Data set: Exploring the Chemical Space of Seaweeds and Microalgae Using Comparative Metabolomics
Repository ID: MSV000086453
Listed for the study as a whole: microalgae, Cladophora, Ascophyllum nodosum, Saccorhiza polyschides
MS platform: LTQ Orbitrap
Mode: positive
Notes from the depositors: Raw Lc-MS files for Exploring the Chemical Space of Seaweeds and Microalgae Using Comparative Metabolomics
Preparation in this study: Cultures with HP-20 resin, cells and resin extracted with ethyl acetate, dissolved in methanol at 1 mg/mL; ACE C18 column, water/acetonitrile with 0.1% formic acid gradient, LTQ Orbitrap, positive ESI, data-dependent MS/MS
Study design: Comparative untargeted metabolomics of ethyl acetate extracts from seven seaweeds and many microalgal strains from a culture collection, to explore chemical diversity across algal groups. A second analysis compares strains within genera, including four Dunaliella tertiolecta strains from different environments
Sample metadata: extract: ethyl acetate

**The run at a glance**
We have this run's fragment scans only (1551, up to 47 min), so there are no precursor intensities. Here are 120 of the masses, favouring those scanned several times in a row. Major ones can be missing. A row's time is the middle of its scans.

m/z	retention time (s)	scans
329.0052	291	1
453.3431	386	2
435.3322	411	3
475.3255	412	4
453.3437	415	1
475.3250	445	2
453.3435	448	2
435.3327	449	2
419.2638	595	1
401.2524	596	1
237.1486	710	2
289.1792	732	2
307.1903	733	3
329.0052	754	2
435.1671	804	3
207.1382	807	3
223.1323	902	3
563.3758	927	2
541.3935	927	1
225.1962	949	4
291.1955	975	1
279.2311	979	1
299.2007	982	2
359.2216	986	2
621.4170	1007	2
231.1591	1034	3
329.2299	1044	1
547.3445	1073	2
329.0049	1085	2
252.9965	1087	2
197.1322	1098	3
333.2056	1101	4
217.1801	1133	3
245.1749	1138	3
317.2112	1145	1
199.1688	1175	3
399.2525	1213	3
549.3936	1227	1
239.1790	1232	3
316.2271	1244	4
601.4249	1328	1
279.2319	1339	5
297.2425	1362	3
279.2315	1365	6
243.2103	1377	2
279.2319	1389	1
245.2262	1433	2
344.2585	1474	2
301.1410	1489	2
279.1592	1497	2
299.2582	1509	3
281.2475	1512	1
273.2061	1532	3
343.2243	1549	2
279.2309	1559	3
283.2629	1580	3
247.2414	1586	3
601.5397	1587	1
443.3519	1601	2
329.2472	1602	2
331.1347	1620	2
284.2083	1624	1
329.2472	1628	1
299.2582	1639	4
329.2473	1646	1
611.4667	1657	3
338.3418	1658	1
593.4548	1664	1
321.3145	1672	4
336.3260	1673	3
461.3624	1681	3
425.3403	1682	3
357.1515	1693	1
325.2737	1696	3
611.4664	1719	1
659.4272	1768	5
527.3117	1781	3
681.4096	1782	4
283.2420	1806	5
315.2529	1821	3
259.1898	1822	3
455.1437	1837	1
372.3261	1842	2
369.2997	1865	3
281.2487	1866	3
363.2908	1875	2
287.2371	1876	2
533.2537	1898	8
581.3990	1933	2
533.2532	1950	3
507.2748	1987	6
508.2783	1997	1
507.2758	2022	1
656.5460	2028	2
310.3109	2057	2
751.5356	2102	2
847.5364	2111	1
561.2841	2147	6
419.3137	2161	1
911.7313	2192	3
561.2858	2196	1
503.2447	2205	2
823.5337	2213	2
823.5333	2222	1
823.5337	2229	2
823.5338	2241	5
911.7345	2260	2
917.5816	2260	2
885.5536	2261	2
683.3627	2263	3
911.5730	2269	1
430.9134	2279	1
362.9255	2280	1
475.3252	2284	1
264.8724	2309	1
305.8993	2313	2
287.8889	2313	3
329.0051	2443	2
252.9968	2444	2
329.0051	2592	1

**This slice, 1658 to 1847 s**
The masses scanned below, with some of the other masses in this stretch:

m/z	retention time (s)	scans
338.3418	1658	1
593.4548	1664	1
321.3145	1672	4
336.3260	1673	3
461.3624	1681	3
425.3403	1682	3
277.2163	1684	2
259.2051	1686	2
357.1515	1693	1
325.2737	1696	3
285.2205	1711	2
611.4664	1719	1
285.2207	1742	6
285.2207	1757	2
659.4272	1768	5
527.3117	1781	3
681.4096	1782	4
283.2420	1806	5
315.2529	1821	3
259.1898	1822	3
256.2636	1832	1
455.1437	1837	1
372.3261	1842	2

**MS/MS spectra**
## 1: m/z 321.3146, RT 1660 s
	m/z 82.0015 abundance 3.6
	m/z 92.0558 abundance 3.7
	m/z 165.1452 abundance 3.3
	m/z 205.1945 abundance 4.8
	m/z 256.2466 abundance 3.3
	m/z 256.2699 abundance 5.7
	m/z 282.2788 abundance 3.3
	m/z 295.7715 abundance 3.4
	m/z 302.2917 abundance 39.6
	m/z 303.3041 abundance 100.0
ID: Ion formula probably C22H41O+. This ion alone may not settle the call. (p = 0.58).
Assigned peaks:
205.1945 C15H25+ (loss of C7H16O)
303.3041 C22H39+ (loss of H2O)

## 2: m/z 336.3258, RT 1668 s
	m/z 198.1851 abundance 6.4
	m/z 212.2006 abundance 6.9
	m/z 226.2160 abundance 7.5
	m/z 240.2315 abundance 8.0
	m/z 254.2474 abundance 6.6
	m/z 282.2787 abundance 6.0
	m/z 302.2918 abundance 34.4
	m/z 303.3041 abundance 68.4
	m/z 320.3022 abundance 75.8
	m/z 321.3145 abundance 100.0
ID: Ion formula probably C22H42NO+.

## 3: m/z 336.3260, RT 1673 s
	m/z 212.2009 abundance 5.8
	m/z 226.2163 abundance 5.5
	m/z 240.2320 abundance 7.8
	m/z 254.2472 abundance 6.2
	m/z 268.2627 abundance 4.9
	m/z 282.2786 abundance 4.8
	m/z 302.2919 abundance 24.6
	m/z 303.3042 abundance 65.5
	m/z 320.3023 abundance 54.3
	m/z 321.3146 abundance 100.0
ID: Ion formula probably C22H42NO+.

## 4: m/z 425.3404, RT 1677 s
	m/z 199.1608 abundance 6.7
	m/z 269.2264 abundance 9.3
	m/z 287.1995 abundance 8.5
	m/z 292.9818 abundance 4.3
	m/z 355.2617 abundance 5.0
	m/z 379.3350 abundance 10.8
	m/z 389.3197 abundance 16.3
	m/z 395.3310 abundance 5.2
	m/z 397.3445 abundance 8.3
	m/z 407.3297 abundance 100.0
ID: Precursor loses H2O to 407.3297, 2 H2O to 389.3197, CH2O2 to 379.3350. Candidate ion formulas, none certain: C29H45O2+, score 0.86. Under C29H45O2+: assigned ions: 407.3297 C29H43O+, 395.3310 C28H43O+, 389.3197 C29H41+, 379.3350 C28H43+, 269.2264 C20H29+.

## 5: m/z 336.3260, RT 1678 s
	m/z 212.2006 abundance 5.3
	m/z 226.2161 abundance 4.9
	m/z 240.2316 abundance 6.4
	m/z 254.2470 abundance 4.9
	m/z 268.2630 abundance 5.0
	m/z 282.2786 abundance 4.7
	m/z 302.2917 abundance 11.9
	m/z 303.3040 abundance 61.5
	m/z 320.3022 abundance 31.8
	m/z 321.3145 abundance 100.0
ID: Ion formula probably C22H42NO+.

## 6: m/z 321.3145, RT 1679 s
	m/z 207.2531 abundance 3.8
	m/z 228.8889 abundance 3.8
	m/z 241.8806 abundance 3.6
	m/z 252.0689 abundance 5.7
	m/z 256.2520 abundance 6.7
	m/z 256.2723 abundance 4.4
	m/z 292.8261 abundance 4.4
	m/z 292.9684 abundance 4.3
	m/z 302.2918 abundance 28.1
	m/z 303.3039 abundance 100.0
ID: Precursor loses H2O to 303.3039. Candidate ion formulas, none certain: C22H41O+, score 0.44.

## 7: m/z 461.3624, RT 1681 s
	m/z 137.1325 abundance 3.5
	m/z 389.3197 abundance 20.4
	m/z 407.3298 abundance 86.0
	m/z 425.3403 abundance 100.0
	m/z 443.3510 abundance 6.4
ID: Composition C29H49O4+; not identified further. (p = 1.00).
Assigned peaks:
389.3197 C29H41+
407.3298 C29H43O+ (loss of 3 H2O)
425.3403 C29H45O2+ (loss of 2 H2O)
443.3510 C29H47O3+ (loss of H2O)

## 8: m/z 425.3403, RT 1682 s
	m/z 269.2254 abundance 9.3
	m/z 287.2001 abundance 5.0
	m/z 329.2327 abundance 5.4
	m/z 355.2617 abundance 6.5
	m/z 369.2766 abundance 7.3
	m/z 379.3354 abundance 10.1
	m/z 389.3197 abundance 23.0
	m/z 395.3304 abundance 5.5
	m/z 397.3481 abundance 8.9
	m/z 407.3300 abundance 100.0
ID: Precursor loses H2O to 407.3300, 2 H2O to 389.3197, CH2O2 to 379.3354. Candidate ion formulas, none certain: C29H45O2+, score 0.79. Under C29H45O2+: assigned product ions: 407.3300 C29H43O+, 395.3304 C28H43O+, 389.3197 C29H41+, 379.3354 C28H43+, 287.2001 C19H27O2+, 269.2254 C20H29+.

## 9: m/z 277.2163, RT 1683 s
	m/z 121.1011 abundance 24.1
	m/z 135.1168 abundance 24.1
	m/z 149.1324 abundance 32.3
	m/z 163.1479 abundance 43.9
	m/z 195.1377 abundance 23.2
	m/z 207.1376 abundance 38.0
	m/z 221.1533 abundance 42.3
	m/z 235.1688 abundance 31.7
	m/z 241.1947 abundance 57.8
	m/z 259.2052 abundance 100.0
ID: Tentatively the lipid FA 18:4 (C18H28O2, [M+H]+). (p = 0.51).
Assigned peaks:
121.1011 C9H13+ (loss of C9H16O2)
135.1168 C10H15+ (loss of C8H14O2)
149.1324 C11H17+ (loss of C7H12O2)
163.1479 C12H19+ (loss of C6H10O2)
195.1377 C12H19O2+ (loss of C6H10)
207.1376 C13H19O2+ (loss of C5H10)
221.1533 C14H21O2+ (loss of C4H8)
235.1688 C15H23O2+ (loss of C3H6)
241.1947 C18H25+ (loss of 2 H2O)
259.2052 C18H27O+ (loss of H2O)

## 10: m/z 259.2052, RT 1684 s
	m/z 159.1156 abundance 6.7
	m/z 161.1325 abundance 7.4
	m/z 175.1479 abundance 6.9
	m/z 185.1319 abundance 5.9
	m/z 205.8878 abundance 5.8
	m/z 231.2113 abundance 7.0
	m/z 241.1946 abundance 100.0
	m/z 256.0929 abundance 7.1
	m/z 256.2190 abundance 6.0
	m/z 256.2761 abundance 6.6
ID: Ion formula probably C18H27O+. May be an in-source fragment. (p = 0.79).
Assigned peaks:
161.1325 C12H17+ (loss of C6H10O)
175.1479 C13H19+ (loss of C5H8O)
185.1319 C14H17+ (loss of C4H10O)
231.2113 C17H27+ (loss of CO)
241.1946 C18H25+ (loss of H2O)

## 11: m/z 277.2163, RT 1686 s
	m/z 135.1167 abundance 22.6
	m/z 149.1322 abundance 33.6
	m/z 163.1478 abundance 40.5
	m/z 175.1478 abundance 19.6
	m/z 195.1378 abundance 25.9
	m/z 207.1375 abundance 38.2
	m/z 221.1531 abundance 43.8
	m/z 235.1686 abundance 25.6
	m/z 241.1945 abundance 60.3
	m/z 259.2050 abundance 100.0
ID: Tentatively the lipid FA 18:4 (C18H28O2, [M+H]+). (p = 0.51).
Assigned peaks:
135.1167 C10H15+ (loss of C8H14O2)
149.1322 C11H17+ (loss of C7H12O2)
163.1478 C12H19+ (loss of C6H10O2)
175.1478 C13H19+ (loss of C5H10O2)
195.1378 C12H19O2+ (loss of C6H10)
207.1375 C13H19O2+ (loss of C5H10)
221.1531 C14H21O2+ (loss of C4H8)
235.1686 C15H23O2+ (loss of C3H6)
241.1945 C18H25+ (loss of 2 H2O)
259.2050 C18H27O+ (loss of H2O)

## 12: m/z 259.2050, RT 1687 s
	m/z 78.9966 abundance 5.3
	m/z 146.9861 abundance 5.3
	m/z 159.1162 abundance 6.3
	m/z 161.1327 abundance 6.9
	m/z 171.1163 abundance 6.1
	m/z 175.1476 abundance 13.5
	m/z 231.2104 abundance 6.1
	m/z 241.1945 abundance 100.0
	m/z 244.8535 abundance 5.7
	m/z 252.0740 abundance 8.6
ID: Ion formula probably C18H27O+. May be an in-source fragment. (p = 0.80).
Assigned peaks:
159.1162 C12H15+ (loss of C6H12O)
161.1327 C12H17+ (loss of C6H10O)
171.1163 C13H15+ (loss of C5H12O)
175.1476 C13H19+ (loss of C5H8O)
231.2104 C17H27+ (loss of CO)
241.1945 C18H25+ (loss of H2O)

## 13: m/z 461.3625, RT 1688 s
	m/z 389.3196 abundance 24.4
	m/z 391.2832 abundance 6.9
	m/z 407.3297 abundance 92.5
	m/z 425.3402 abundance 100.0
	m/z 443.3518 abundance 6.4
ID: Composition C29H49O4+; not identified further. (p = 1.00).
Assigned peaks:
389.3196 C29H41+
391.2832 C24H39O4+ (loss of C5H10)
407.3297 C29H43O+ (loss of 3 H2O)
425.3402 C29H45O2+ (loss of 2 H2O)
443.3518 C29H47O3+ (loss of H2O)

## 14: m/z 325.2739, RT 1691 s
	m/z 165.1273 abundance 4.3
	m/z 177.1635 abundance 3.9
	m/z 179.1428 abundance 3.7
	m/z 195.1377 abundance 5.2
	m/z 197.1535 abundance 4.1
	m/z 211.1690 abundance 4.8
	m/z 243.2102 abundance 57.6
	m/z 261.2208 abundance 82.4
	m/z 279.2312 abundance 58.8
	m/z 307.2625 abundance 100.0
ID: Composition C20H37O3+; not identified further. (p = 1.00). Class: Fatty Acyls.
Assigned peaks:
165.1273 C11H17O+ (loss of C9H20O2)
195.1377 C12H19O2+ (loss of C8H18O)
197.1535 C12H21O2+ (loss of C8H16O)
211.1690 C13H23O2+ (loss of C7H14O)
243.2102 C18H27+
261.2208 C18H29O+
279.2312 C18H31O2+ (loss of C2H6O)
307.2625 C20H35O2+ (loss of H2O)

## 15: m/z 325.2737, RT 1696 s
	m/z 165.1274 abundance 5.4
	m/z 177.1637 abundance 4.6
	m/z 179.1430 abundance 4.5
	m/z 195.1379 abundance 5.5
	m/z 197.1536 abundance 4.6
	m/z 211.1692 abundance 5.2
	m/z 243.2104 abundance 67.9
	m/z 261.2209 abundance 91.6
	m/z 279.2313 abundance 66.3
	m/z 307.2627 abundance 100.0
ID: Composition C20H37O3+; not identified further. (p = 1.00).
Assigned peaks:
165.1274 C11H17O+ (loss of C9H20O2)
177.1637 C13H21+ (loss of C7H16O3)
179.1430 C12H19O+ (loss of C8H18O2)
195.1379 C12H19O2+ (loss of C8H18O)
197.1536 C12H21O2+ (loss of C8H16O)
211.1692 C13H23O2+ (loss of C7H14O)
243.2104 C18H27+
261.2209 C18H29O+
279.2313 C18H31O2+ (loss of C2H6O)
307.2627 C20H35O2+ (loss of H2O)

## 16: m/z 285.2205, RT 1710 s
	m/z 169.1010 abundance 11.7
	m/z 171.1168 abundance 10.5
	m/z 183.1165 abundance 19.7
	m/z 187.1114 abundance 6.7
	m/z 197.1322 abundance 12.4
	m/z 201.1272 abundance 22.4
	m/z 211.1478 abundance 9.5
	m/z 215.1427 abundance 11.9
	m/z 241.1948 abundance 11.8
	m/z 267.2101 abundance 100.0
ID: Ion formula probably C20H29O+. (p = 0.82).
Assigned peaks:
169.1010 C13H13+ (loss of C7H16O)
171.1168 C13H15+ (loss of C7H14O)
183.1165 C14H15+ (loss of C6H14O)
187.1114 C13H15O+ (loss of C7H14)
197.1322 C15H17+ (loss of C5H12O)
201.1272 C14H17O+ (loss of C6H12)
211.1478 C16H19+ (loss of C4H10O)
215.1427 C15H19O+ (loss of C5H10)
241.1948 C18H25+ (loss of C2H4O)
267.2101 C20H27+ (loss of H2O)

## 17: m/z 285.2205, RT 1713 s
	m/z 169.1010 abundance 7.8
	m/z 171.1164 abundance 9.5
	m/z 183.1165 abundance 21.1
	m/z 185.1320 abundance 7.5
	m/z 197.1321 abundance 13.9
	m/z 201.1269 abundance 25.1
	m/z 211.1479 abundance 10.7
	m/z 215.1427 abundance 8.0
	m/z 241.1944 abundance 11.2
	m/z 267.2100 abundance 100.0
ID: Ion formula probably C20H29O+. (p = 0.82).
Assigned peaks:
169.1010 C13H13+ (loss of C7H16O)
171.1164 C13H15+ (loss of C7H14O)
183.1165 C14H15+ (loss of C6H14O)
185.1320 C14H17+ (loss of C6H12O)
197.1321 C15H17+ (loss of C5H12O)
201.1269 C14H17O+ (loss of C6H12)
211.1479 C16H19+ (loss of C4H10O)
215.1427 C15H19O+ (loss of C5H10)
241.1944 C18H25+ (loss of C2H4O)
267.2100 C20H27+ (loss of H2O)

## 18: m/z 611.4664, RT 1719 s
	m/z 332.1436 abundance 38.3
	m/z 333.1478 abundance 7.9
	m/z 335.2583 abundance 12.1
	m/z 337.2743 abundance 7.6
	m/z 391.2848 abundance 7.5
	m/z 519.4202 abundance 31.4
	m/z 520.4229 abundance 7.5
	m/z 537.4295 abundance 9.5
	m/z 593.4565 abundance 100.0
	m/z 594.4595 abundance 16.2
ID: Ion formula probably C39H63O5+. (p = 0.65).
Assigned peaks:
335.2583 C21H35O3+
337.2743 C21H37O3+
391.2848 C24H39O4+
519.4202 C36H55O2+ (loss of C3H8O3)
537.4295 C36H57O3+ (loss of C3H6O2)
593.4565 C39H61O4+ (loss of H2O)

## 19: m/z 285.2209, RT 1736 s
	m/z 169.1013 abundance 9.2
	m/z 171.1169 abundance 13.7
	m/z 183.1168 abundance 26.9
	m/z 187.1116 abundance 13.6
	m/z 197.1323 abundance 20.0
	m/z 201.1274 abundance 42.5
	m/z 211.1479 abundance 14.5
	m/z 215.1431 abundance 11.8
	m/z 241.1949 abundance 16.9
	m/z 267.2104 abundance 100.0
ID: Ion formula probably C20H29O+. (p = 0.82).
Assigned peaks:
169.1013 C13H13+ (loss of C7H16O)
171.1169 C13H15+ (loss of C7H14O)
183.1168 C14H15+ (loss of C6H14O)
187.1116 C13H15O+ (loss of C7H14)
197.1323 C15H17+ (loss of C5H12O)
201.1274 C14H17O+ (loss of C6H12)
211.1479 C16H19+ (loss of C4H10O)
215.1431 C15H19O+ (loss of C5H10)
241.1949 C18H25+ (loss of C2H4O)
267.2104 C20H27+ (loss of H2O)

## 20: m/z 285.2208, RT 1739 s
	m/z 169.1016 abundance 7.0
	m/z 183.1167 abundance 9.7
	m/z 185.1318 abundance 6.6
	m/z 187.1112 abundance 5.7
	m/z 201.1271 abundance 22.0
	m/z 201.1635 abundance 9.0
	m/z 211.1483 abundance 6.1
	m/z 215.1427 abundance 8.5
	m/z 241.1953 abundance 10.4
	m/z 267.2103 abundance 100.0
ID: Ion formula probably C20H29O+. (p = 0.82).
Assigned peaks:
169.1016 C13H13+ (loss of C7H16O)
183.1167 C14H15+ (loss of C6H14O)
185.1318 C14H17+ (loss of C6H12O)
187.1112 C13H15O+ (loss of C7H14)
201.1271 C14H17O+ (loss of C6H12)
201.1635 C15H21+ (loss of C5H8O)
211.1483 C16H19+ (loss of C4H10O)
215.1427 C15H19O+ (loss of C5H10)
241.1953 C18H25+ (loss of C2H4O)
267.2103 C20H27+ (loss of H2O)

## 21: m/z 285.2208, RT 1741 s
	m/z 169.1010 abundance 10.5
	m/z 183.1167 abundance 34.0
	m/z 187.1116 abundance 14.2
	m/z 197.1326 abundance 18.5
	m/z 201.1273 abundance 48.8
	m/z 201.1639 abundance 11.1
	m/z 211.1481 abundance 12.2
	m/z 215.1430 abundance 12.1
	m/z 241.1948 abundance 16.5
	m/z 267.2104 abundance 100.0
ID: Ion formula probably C20H29O+. (p = 0.82).
Assigned peaks:
169.1010 C13H13+ (loss of C7H16O)
183.1167 C14H15+ (loss of C6H14O)
187.1116 C13H15O+ (loss of C7H14)
197.1326 C15H17+ (loss of C5H12O)
201.1273 C14H17O+ (loss of C6H12)
201.1639 C15H21+ (loss of C5H8O)
211.1481 C16H19+ (loss of C4H10O)
215.1430 C15H19O+ (loss of C5H10)
241.1948 C18H25+ (loss of C2H4O)
267.2104 C20H27+ (loss of H2O)

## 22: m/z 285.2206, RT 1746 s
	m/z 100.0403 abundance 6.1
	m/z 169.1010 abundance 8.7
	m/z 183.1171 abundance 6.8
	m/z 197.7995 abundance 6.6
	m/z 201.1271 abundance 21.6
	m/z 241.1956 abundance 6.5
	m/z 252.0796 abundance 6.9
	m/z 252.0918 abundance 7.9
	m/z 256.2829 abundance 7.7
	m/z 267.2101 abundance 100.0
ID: Ion formula probably C20H29O+. This scan alone may not settle the call. (p = 0.81).
Assigned peaks:
169.1010 C13H13+ (loss of C7H16O)
183.1171 C14H15+ (loss of C6H14O)
201.1271 C14H17O+ (loss of C6H12)
241.1956 C18H25+ (loss of C2H4O)
267.2101 C20H27+ (loss of H2O)

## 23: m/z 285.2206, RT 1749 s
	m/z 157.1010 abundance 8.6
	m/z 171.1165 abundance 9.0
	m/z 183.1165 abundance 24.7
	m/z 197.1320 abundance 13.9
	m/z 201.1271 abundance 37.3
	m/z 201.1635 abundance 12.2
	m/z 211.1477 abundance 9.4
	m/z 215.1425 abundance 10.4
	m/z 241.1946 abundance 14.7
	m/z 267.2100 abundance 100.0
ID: Ion formula probably C20H29O+. (p = 0.82).
Assigned peaks:
157.1010 C12H13+ (loss of C8H16O)
171.1165 C13H15+ (loss of C7H14O)
183.1165 C14H15+ (loss of C6H14O)
197.1320 C15H17+ (loss of C5H12O)
201.1271 C14H17O+ (loss of C6H12)
201.1635 C15H21+ (loss of C5H8O)
211.1477 C16H19+ (loss of C4H10O)
215.1425 C15H19O+ (loss of C5H10)
241.1946 C18H25+ (loss of C2H4O)
267.2100 C20H27+ (loss of H2O)

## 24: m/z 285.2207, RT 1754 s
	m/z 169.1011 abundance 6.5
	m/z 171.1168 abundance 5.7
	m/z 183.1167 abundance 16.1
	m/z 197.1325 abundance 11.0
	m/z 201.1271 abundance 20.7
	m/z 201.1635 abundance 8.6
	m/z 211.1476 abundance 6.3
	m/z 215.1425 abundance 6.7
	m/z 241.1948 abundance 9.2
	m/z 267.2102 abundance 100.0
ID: Ion formula probably C20H29O+. (p = 0.82).
Assigned peaks:
169.1011 C13H13+ (loss of C7H16O)
171.1168 C13H15+ (loss of C7H14O)
183.1167 C14H15+ (loss of C6H14O)
197.1325 C15H17+ (loss of C5H12O)
201.1271 C14H17O+ (loss of C6H12)
201.1635 C15H21+ (loss of C5H8O)
211.1476 C16H19+ (loss of C4H10O)
215.1425 C15H19O+ (loss of C5H10)
241.1948 C18H25+ (loss of C2H4O)
267.2102 C20H27+ (loss of H2O)

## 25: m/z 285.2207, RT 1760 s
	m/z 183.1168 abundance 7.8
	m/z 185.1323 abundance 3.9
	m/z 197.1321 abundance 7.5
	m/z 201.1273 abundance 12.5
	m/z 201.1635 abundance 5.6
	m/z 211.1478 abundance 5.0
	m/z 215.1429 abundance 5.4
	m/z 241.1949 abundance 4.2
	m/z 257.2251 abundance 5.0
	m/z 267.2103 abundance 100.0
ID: Ion formula probably C20H29O+. (p = 0.82).
Assigned peaks:
183.1168 C14H15+ (loss of C6H14O)
197.1321 C15H17+ (loss of C5H12O)
201.1273 C14H17O+ (loss of C6H12)
201.1635 C15H21+ (loss of C5H8O)
211.1478 C16H19+ (loss of C4H10O)
215.1429 C15H19O+ (loss of C5H10)
241.1949 C18H25+ (loss of C2H4O)
267.2103 C20H27+ (loss of H2O)

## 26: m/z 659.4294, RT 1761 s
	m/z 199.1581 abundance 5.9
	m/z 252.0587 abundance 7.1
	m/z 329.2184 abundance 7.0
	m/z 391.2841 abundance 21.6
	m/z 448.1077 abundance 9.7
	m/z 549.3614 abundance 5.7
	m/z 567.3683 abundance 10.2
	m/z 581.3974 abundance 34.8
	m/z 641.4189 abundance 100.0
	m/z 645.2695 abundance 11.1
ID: C42H59O6+; most likely C42H58O6 as [M+H]+. No structure assigned. This scan alone may not settle the call. (p = 0.87).
Chance of each structure for C42H58O6 [M+H]+:
Fucoxanthin, CC(=O)OC1CC(C)(C)C(=C=CC(C)=CC=CC(C)=CC=CC=C(C)C=CC=C(C)C(=O)CC23OC2(C)CC(O)CC3(C)C)C(C)(O)C1 0.38
CC12CCC#CC(O)C34C(C1)C1=CC(=O)C5C67CCCCC5(CCC6C(C)(C(O)CO)C(O)CC7)C1(C)CC3(O)C=CC1CCCC14C2 0.08
not listed 0.54
Assigned peaks:
391.2841 C24H39O4+
567.3683 C35H51O6+ (loss of C7H8)
581.3974 C40H53O3+ (loss of C2H6O3)
641.4189 C42H57O5+ (loss of H2O)

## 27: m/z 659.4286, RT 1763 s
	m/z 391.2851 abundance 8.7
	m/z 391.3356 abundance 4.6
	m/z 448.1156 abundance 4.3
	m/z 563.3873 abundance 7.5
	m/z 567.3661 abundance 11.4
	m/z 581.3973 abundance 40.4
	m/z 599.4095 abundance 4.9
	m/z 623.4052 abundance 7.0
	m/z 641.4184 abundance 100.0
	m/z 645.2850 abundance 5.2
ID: Fucoxanthin, CC(=O)OC1CC(C)(C)C(=C=CC(C)=CC=CC(C)=CC=CC=C(C)C=CC=C(C)C(=O)CC23OC2(C)CC(O)CC3(C)C)C(C)(O)C1; C42H58O6, [M+H]+. No standard was run. (p = 0.91).
Chance of each structure for C42H58O6 [M+H]+:
Fucoxanthin, CC(=O)OC1CC(C)(C)C(=C=CC(C)=CC=CC(C)=CC=CC=C(C)C=CC=C(C)C(=O)CC23OC2(C)CC(O)CC3(C)C)C(C)(O)C1 0.91
not listed 0.09
Assigned peaks:
391.2851 C24H39O4+
391.3356 C29H43+
563.3873 C40H51O2+
581.3973 C40H53O3+ (loss of C2H6O3)
599.4095 C40H55O4+ (loss of C2H4O2)
641.4184 C42H57O5+ (loss of H2O)

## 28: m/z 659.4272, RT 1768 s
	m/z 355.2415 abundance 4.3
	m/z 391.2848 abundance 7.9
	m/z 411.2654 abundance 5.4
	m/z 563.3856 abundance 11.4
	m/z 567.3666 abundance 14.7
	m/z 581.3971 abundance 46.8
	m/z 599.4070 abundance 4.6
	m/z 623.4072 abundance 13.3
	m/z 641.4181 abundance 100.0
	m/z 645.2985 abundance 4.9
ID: Candidate ion formulas, none certain: C35H64O9P+, score 0.59; C40H60NaO6+, score 0.26. If right, neutral C35H63O9P, [M+H]+. Under C35H64O9P+: assigned ions: 641.4181 C35H62O8P+, 623.4072 C35H60O7P+, 599.4070 C33H60O7P+, 581.3971 C33H58O6P+, 567.3666 C28H56O9P+, 563.3856 C33H56O5P+, 411.2654 C23H40O4P+, 391.2848 C24H39O4+, 355.2415 C27H31+.

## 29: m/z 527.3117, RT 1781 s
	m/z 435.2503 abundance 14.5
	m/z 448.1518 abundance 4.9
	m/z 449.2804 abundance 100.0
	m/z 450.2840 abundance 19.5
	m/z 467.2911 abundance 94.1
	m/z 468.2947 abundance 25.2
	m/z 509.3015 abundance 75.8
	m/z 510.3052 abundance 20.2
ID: C30H43N2O6+; most likely C30H42N2O6 as [M+H]+. No structure assigned. (p = 0.76).
Assigned peaks:
449.2804 C28H37N2O3+ (loss of C2H6O3)
467.2911 C28H39N2O4+ (loss of C2H4O2)
509.3015 C30H41N2O5+ (loss of H2O)

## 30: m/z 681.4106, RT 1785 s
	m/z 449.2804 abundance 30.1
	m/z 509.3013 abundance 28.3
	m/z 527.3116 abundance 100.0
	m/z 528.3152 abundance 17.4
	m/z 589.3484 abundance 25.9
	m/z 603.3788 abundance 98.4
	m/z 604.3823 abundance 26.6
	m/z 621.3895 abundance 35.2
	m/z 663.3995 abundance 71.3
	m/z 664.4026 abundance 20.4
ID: [M+Na]+ of C42H58O6; best candidate, uncertain: Fucoxanthin, CC(=O)OC1CC(C)(C)C(=C=CC(C)=CC=CC(C)=CC=CC=C(C)C=CC=C(C)C(=O)CC23OC2(C)CC(O)CC3(C)C)C(C)(O)C1.

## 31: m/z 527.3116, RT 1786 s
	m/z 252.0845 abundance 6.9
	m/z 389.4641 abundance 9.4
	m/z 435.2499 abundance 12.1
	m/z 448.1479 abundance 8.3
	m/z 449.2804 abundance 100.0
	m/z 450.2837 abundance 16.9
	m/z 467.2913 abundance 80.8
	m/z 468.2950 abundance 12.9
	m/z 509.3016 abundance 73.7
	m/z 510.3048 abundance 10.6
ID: C30H43N2O6+; most likely C30H42N2O6 as [M+H]+. No structure assigned. (p = 0.74).
Assigned peaks:
435.2499 C23H35N2O6+ (loss of C7H8)
449.2804 C28H37N2O3+ (loss of C2H6O3)
467.2913 C28H39N2O4+ (loss of C2H4O2)
509.3016 C30H41N2O5+ (loss of H2O)

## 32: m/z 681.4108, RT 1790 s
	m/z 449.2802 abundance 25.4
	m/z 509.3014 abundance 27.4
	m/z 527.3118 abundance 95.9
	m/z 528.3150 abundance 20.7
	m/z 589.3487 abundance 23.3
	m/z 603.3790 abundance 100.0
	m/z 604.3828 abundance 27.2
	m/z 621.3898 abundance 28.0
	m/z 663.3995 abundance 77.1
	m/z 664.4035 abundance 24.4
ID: Composition C42H58NaO6+; not identified further.

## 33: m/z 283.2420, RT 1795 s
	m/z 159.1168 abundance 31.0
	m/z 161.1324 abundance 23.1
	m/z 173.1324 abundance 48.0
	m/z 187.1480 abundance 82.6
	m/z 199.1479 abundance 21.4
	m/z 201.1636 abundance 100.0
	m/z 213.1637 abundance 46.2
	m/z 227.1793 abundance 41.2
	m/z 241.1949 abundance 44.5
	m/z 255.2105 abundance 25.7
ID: Composition C21H31+; not identified further. (p = 1.00).
Assigned peaks:
159.1168 C12H15+ (loss of C9H16)
161.1324 C12H17+ (loss of C9H14)
173.1324 C13H17+ (loss of C8H14)
187.1480 C14H19+ (loss of C7H12)
199.1479 C15H19+ (loss of C6H12)
201.1636 C15H21+ (loss of C6H10)
213.1637 C16H21+ (loss of C5H10)
227.1793 C17H23+ (loss of C4H8)
241.1949 C18H25+ (loss of C3H6)
255.2105 C19H27+ (loss of C2H4)

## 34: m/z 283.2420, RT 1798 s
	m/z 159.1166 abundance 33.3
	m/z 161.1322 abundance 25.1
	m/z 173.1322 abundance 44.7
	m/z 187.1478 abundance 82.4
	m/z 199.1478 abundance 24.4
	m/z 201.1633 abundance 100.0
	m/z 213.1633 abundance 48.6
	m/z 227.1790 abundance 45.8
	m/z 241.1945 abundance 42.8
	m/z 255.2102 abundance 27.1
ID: Composition C21H31+; not identified further. (p = 1.00).
Assigned peaks:
159.1166 C12H15+ (loss of C9H16)
161.1322 C12H17+ (loss of C9H14)
173.1322 C13H17+ (loss of C8H14)
187.1478 C14H19+ (loss of C7H12)
199.1478 C15H19+ (loss of C6H12)
201.1633 C15H21+ (loss of C6H10)
213.1633 C16H21+ (loss of C5H10)
227.1790 C17H23+ (loss of C4H8)
241.1945 C18H25+ (loss of C3H6)
255.2102 C19H27+ (loss of C2H4)

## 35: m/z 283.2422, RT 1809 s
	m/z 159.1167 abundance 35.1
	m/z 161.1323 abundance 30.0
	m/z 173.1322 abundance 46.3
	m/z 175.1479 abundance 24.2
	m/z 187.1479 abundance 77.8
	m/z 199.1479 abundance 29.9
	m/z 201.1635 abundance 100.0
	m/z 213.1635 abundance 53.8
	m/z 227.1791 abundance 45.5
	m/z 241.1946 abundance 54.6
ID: Composition C21H31+; not identified further. (p = 1.00).
Assigned peaks:
159.1167 C12H15+ (loss of C9H16)
161.1323 C12H17+ (loss of C9H14)
173.1322 C13H17+ (loss of C8H14)
175.1479 C13H19+ (loss of C8H12)
187.1479 C14H19+ (loss of C7H12)
199.1479 C15H19+ (loss of C6H12)
201.1635 C15H21+ (loss of C6H10)
213.1635 C16H21+ (loss of C5H10)
227.1791 C17H23+ (loss of C4H8)
241.1946 C18H25+ (loss of C3H6)

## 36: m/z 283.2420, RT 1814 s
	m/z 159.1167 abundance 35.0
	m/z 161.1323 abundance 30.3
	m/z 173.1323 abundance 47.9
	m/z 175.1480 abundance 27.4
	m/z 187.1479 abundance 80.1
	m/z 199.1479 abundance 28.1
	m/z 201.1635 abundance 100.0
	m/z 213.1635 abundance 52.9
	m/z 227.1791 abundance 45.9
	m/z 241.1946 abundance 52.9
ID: Composition C21H31+; not identified further. (p = 1.00).
Assigned peaks:
159.1167 C12H15+ (loss of C9H16)
161.1323 C12H17+ (loss of C9H14)
173.1323 C13H17+ (loss of C8H14)
175.1480 C13H19+ (loss of C8H12)
187.1479 C14H19+ (loss of C7H12)
199.1479 C15H19+ (loss of C6H12)
201.1635 C15H21+ (loss of C6H10)
213.1635 C16H21+ (loss of C5H10)
227.1791 C17H23+ (loss of C4H8)
241.1946 C18H25+ (loss of C3H6)

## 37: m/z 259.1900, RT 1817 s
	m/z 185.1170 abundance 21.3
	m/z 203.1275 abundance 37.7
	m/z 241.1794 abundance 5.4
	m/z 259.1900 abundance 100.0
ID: Ion formula probably C14H27O4+. (p = 0.79).
Chance of each structure for C14H26O4 [M+H]+:
Diisobutyl adipate, CC(C)COC(=O)CCCCC(=O)OCC(C)C 0.05
dibutyladipate, CCCCOC(=O)CCCCC(=O)OCCCC 0.05
not listed 0.90
Assigned peaks:
185.1170 C10H17O3+ (loss of C4H10O)
203.1275 C10H19O4+ (loss of C4H8)
241.1794 C14H25O3+ (loss of H2O)
259.1900 C14H27O4+ precursor

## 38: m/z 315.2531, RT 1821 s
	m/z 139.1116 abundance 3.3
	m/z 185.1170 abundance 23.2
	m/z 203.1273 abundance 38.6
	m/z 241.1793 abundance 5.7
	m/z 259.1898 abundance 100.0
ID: [M+H]+ of C18H34O4, probably Dibutyl sebacate, CCCCOC(=O)CCCCCCCCC(=O)OCCCC. (p = 0.87).
Chance of each structure for C18H34O4 [M+H]+:
Dibutyl sebacate, CCCCOC(=O)CCCCCCCCC(=O)OCCCC 0.87
not listed 0.13
Assigned peaks:
185.1170 C10H17O3+ (loss of C8H18O)
203.1273 C10H19O4+ (loss of C8H16)
241.1793 C14H25O3+ (*C(=O)CCCCCCCCC(=O)OCCCC)
259.1898 C14H27O4+ (*OC(=O)CCCCCCCCC(=O)OCCCC)

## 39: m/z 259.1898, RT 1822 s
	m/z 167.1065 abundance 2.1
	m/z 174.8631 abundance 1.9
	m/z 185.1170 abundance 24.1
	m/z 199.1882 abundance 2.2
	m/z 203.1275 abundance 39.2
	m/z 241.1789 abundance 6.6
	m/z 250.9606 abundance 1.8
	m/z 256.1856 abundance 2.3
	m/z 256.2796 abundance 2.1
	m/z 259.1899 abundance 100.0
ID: C14H27O4+; most likely C14H26O4 as [M+H]+. No structure assigned. This scan alone may not settle the call. (p = 0.79).
Chance of each structure for C14H26O4 [M+H]+:
dibutyladipate, CCCCOC(=O)CCCCC(=O)OCCCC 0.08
Diisobutyl adipate, CC(C)COC(=O)CCCCC(=O)OCC(C)C 0.04
10-butoxy-10-oxodecanoic acid, CCCCOC(=O)CCCCCCCCC(=O)O (in silico) 0.03
not listed 0.85
Assigned peaks:
185.1170 C10H17O3+ (loss of C4H10O)
203.1275 C10H19O4+ (loss of C4H8)
241.1789 C14H25O3+ (loss of H2O)
259.1899 C14H27O4+ precursor

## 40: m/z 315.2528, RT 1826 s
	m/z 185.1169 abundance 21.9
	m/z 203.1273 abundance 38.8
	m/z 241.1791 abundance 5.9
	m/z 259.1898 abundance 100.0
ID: [M+H]+ of C18H34O4, probably Dibutyl sebacate, CCCCOC(=O)CCCCCCCCC(=O)OCCCC. (p = 0.87).
Chance of each structure for C18H34O4 [M+H]+:
Dibutyl sebacate, CCCCOC(=O)CCCCCCCCC(=O)OCCCC 0.87
not listed 0.13
Assigned peaks:
185.1169 C10H17O3+ (loss of C8H18O)
203.1273 C10H19O4+ (loss of C8H16)
241.1791 C14H25O3+ (*C(=O)CCCCCCCCC(=O)OCCCC)
259.1898 C14H27O4+ (*OC(=O)CCCCCCCCC(=O)OCCCC)

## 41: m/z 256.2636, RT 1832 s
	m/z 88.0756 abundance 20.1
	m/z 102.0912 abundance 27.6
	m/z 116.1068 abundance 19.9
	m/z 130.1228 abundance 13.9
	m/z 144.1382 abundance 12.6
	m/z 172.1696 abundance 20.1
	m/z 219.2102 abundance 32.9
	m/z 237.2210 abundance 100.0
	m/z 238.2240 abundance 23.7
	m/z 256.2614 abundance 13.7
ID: C16H34NO+; most likely C16H33NO as [M+H]+. No structure assigned. Some main peaks are unassigned, so the spectrum may be mixed.

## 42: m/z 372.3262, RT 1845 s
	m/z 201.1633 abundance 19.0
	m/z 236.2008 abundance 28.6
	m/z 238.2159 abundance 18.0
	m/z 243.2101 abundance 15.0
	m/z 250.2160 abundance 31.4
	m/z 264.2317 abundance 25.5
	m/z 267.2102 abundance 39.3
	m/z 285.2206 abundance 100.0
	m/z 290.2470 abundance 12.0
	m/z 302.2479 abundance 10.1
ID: Ion formula probably C25H42NO+. (p = 0.50).
Assigned peaks:
201.1633 C15H21+ (loss of C10H21NO)
236.2008 C15H26NO+ (loss of C10H16)
238.2159 C15H28NO+ (loss of C10H14)
243.2101 C18H27+ (loss of C7H15NO)
250.2160 C16H28NO+ (loss of C9H14)
264.2317 C17H30NO+ (loss of C8H12)
285.2206 C20H29O+ (loss of C5H13N)
290.2470 C19H32NO+ (loss of C6H10)
302.2479 C20H32NO+ (loss of C5H10)

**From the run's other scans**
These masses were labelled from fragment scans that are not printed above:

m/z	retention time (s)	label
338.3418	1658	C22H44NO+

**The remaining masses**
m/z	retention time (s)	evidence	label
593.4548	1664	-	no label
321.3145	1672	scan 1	tentatively C22H41O+
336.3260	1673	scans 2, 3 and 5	tentatively C22H42NO+
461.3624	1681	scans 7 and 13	C29H49O4+
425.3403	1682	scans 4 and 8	no label
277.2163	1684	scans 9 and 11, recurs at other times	tentatively FA 18:4, C18H28O2 [M+H]+ (perhaps background, or a peak's tail)
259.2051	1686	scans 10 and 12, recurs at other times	tentatively C18H27O+ (perhaps background, or a peak's tail)
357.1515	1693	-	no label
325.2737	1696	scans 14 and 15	C20H37O3+
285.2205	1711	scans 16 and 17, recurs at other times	tentatively C20H29O+ (perhaps background, or a peak's tail)
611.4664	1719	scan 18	tentatively C39H63O5+
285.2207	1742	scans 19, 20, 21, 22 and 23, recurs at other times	tentatively C20H29O+ (perhaps background, or a peak's tail)
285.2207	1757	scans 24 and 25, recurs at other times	tentatively C20H29O+ (perhaps background, or a peak's tail)
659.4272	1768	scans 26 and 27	Fucoxanthin, C42H58O6 [M+H]+
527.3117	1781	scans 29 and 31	probably C30H42N2O6 [M+H]+
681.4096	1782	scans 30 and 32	tentatively Fucoxanthin, C42H58O6 [M+Na]+
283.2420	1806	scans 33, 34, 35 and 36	C21H31+
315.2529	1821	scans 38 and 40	likely Dibutyl sebacate, C18H34O4 [M+H]+, usually a lab contaminant
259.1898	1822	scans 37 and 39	probably C14H26O4 [M+H]+
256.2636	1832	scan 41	probably C16H33NO [M+H]+ (the spectrum may be mixed)
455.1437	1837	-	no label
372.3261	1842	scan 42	tentatively C25H42NO+